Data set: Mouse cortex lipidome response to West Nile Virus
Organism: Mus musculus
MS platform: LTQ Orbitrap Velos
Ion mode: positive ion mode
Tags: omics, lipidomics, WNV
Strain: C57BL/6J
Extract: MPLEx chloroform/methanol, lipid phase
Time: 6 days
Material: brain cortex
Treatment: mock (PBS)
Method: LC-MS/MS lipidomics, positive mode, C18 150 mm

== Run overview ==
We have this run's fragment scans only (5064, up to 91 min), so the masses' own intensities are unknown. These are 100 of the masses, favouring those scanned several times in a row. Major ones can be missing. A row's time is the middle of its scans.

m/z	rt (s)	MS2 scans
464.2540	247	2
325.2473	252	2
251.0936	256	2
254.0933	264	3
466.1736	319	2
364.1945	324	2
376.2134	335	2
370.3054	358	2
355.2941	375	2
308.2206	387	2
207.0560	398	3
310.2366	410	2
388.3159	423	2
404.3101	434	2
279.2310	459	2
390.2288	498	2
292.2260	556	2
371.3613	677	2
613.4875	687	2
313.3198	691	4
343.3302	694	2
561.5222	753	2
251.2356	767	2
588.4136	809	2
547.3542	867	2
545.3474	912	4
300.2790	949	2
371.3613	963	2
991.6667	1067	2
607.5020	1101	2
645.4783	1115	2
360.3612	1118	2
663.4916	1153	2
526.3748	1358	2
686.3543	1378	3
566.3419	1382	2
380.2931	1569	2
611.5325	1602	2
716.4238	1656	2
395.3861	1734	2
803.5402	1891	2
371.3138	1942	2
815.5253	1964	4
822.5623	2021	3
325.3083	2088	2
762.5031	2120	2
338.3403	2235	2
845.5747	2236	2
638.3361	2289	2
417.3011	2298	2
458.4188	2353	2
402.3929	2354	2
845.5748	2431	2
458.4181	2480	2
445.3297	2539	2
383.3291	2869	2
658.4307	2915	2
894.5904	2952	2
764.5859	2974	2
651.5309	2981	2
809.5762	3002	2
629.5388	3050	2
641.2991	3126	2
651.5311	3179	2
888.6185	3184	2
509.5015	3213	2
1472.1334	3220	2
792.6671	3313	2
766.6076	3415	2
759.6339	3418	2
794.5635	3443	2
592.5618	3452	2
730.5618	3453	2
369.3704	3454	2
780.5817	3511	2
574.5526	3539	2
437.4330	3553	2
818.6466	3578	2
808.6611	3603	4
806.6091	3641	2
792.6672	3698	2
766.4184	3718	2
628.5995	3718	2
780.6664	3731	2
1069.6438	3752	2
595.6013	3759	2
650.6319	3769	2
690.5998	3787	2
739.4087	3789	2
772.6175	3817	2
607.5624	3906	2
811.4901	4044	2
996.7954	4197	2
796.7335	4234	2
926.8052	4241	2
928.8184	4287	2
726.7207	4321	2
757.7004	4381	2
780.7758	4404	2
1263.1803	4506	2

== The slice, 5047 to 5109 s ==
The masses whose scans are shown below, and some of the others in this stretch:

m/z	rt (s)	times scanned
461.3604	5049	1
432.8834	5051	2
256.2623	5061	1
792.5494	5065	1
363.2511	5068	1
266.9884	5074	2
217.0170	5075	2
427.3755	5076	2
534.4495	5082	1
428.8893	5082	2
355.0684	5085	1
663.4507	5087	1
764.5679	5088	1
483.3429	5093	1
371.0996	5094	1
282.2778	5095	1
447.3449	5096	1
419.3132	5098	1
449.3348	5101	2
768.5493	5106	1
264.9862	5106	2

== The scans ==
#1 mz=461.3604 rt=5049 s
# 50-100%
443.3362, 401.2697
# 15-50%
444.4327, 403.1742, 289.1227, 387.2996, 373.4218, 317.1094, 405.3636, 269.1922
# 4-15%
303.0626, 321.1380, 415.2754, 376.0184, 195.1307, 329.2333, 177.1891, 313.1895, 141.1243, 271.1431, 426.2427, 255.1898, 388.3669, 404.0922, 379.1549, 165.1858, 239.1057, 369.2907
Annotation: Best ion formula, uncertain: C29H49O4+. A better scan would help confirm this. Much of the strong signal is not assigned to this ion.

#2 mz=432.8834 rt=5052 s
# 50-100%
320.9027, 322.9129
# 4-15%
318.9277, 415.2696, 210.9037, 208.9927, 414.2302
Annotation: Reads as inorganic or metal-containing ion. A better scan would help confirm this.

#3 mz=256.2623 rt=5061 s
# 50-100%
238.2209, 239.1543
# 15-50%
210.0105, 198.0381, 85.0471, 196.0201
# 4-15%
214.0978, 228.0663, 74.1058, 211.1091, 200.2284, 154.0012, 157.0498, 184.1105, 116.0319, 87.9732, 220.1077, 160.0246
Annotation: Best ion formula, uncertain: C16H34NO+. A better scan would help confirm this. Much of the strong signal is not assigned to this ion.

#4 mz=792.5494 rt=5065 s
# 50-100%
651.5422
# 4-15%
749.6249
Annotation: Best ion formula, uncertain: C45H79NO8P+.

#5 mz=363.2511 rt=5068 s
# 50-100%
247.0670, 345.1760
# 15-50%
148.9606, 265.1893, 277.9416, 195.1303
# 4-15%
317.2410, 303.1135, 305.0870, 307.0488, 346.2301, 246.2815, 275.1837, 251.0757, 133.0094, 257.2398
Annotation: Best ion formula, uncertain: C22H35O4+. A better scan would help confirm this. Much of the strong signal is not assigned to this ion.

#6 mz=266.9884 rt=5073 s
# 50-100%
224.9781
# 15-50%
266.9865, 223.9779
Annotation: Reads as inorganic or metal-containing ion.

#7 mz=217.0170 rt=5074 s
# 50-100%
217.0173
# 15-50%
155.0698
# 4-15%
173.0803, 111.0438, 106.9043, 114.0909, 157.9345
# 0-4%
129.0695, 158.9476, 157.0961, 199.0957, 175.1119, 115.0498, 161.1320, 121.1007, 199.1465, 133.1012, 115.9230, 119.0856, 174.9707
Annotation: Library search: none. No confident formula. By mass alone: 111.0438 C6H7O2+.

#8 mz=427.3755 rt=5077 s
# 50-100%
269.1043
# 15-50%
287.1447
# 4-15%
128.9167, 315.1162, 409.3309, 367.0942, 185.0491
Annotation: The ion is C26H51O4+. A better scan would help confirm this. Much of the strong signal is not assigned to this ion.

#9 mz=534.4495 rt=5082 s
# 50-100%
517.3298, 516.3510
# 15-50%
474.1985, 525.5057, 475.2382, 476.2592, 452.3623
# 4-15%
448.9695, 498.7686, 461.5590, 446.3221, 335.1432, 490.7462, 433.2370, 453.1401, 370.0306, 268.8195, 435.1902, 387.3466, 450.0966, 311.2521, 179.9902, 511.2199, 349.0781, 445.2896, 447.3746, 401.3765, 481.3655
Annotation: Best ion formula, uncertain: C33H60NO4+. A better scan would help confirm this. Much of the strong signal is not assigned to this ion.

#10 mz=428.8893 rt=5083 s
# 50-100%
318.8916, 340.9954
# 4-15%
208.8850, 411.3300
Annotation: The ion is C9H16Cl6O4P+. A better scan would help confirm this.

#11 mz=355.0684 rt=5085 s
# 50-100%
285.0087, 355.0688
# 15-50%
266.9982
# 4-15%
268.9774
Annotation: Reads as siloxane background ion.

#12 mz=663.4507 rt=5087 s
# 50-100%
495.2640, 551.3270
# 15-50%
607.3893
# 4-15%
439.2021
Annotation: Likely Tris(2,4-di-tert-butylphenyl)phosphate, CC(C)(C)c1ccc(OP(=O)(Oc2ccc(C(C)(C)C)cc2C(C)(C)C)Oc2ccc(C(C)(C)C)cc2C(C)(C)C)c(C(C)(C)C)c1 (C42H63O4P, [M+H]+).
Fragment ions: 439.2021: C26H32O4P+; 495.2640: C30H40O4P+ loss of C12H24; 551.3270: C34H48O4P+ loss of C8H16; 607.3893: C38H56O4P+ loss of C4H8
Possible structures for C42H63O4P [M+H]+ (probability): 0.80 Tris(2,4-di-tert-butylphenyl)phosphate, CC(C)(C)c1ccc(OP(=O)(Oc2ccc(C(C)(C)C)cc2C(C)(C)C)Oc2ccc(C(C)(C)C)cc2C(C)(C)C)c(C(C)(C)C)c1; 0.04 tris(3,5-ditert-butylphenyl) phosphate, CC(C)(C)c1cc(OP(=O)(Oc2cc(C(C)(C)C)cc(C(C)(C)C)c2)Oc2cc(C(C)(C)C)cc(C(C)(C)C)c2)cc(C(C)(C)C)c1; 0.16 not listed

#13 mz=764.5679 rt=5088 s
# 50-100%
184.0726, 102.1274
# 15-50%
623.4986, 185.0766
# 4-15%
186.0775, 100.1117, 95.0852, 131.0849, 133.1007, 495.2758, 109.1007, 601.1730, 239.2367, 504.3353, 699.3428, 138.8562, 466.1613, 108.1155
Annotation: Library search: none. No confident formula. By mass alone: 133.1007 C10H13+, 131.0849 C10H11+, 102.1274 C6H16N+, 100.1117 C6H14N+, 95.0852 C7H11+.

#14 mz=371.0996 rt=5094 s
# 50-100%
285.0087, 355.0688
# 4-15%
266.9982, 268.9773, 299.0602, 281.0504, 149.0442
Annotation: Reads as siloxane background ion. A better scan would help confirm this.

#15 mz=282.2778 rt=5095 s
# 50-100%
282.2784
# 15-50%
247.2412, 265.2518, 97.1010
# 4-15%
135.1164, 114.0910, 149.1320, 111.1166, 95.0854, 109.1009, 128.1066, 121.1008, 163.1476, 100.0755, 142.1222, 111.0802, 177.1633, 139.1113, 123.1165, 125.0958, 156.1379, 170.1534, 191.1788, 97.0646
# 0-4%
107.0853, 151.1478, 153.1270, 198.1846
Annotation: A weak lead: FA 18:1 amide, C18H35NO, [M+H]+.
Fragment ions: 95.0854: C7H11+ loss of C11H25NO; 97.0646: C6H9O+ loss of C12H27N; 97.1010: C7H13+ loss of C11H23NO; 100.0755: C5H10NO+ loss of C13H26; 107.0853: C8H11+; 109.1009: C8H13+ loss of C10H23NO; 111.0802: C7H11O+ loss of C11H25N; 111.1166: C8H15+ loss of C10H21NO; 114.0910: C6H12NO+ loss of C12H24; 121.1008: C9H13+; 123.1165: C9H15+ loss of C9H21NO; 125.0958: C8H13O+ loss of C10H23N; 128.1066: C7H14NO+ loss of C11H22; 135.1164: C10H15+; 139.1113: C9H15O+ loss of C9H21N; 142.1222: C8H16NO+ loss of C10H20; 149.1320: C11H17+; 151.1478: C11H19+ loss of C7H17NO; 153.1270: C10H17O+ loss of C8H19N; 156.1379: C9H18NO+ loss of C9H18; 170.1534: C10H20NO+ loss of C8H16; 198.1846: C12H24NO+ loss of C6H12; 247.2412: C18H31+ loss of H2O + NH3; 265.2518: C18H33O+ loss of NH3; 282.2784: C18H36NO+ precursor

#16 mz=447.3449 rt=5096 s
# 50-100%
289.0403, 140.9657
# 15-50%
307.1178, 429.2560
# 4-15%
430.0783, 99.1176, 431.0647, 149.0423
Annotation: Best ion formula, uncertain: C28H47O4+. A better scan would help confirm this. Much of the strong signal is not assigned to this ion.

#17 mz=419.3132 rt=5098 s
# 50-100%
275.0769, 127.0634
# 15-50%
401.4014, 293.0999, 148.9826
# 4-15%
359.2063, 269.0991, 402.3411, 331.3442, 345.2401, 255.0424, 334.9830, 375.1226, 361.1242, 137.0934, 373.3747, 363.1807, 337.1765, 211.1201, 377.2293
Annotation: Best ion formula, uncertain: C26H43O4+. A better scan would help confirm this. Much of the strong signal is not assigned to this ion.

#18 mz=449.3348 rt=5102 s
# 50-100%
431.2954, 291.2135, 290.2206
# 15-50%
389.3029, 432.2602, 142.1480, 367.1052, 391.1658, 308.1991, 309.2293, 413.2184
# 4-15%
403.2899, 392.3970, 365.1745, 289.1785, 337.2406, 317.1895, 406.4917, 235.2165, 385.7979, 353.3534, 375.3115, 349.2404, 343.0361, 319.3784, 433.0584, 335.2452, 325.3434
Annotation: Best ion formula, uncertain: C26H45N2O4+. A better scan would help confirm this.

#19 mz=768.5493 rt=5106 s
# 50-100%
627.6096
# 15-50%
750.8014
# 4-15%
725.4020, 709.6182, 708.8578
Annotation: Best ion formula, uncertain: C43H79NO8P+. Much of the strong signal is not assigned to this ion.

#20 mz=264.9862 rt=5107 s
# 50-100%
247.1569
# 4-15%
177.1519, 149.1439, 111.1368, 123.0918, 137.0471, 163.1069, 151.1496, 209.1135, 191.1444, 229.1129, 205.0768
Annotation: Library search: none. No confident formula.

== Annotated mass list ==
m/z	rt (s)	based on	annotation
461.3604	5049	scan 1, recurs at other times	tentatively C29H49O4+ (the spectrum may be mixed) (perhaps background, or a peak's tail)
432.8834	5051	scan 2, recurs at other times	probably an inorganic or metal-containing ion (perhaps background, or a peak's tail)
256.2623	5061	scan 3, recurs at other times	tentatively C16H34NO+ (the spectrum may be mixed) (perhaps background, or a peak's tail)
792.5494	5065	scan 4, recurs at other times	tentatively C45H79NO8P+ (perhaps background, or a peak's tail)
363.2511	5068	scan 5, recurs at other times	tentatively C22H35O4+ (the spectrum may be mixed) (perhaps background, or a peak's tail)
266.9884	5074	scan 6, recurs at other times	probably an inorganic or metal-containing ion (perhaps background, or a peak's tail)
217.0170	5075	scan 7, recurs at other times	no label (perhaps background, or a peak's tail)
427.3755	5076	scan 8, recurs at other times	probably C26H51O4+ (the spectrum may be mixed) (perhaps background, or a peak's tail)
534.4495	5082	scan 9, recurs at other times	tentatively C33H60NO4+ (the spectrum may be mixed) (perhaps background, or a peak's tail)
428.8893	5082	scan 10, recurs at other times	probably C9H16Cl6O4P+ (perhaps background, or a peak's tail)
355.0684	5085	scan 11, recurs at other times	probably a siloxane background ion (perhaps background, or a peak's tail)
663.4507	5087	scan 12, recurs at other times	likely Tris(2,4-di-tert-butylphenyl)phosphate, C42H63O4P [M+H]+, usually a lab contaminant (perhaps background, or a peak's tail)
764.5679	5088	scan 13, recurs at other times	no label (perhaps background, or a peak's tail)
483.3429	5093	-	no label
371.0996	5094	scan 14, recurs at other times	probably a siloxane background ion (perhaps background, or a peak's tail)
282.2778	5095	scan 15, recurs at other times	tentatively FA 18:1 amide, C18H35NO [M+H]+, usually a lab contaminant (perhaps background, or a peak's tail)
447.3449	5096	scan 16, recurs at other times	tentatively C28H47O4+ (the spectrum may be mixed) (perhaps background, or a peak's tail)
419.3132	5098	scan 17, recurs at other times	tentatively C26H43O4+ (the spectrum may be mixed) (perhaps background, or a peak's tail)
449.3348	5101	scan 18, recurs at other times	tentatively C26H45N2O4+ (perhaps background, or a peak's tail)
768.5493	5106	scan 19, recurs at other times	tentatively C43H79NO8P+ (the spectrum may be mixed) (perhaps background, or a peak's tail)
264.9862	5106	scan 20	no label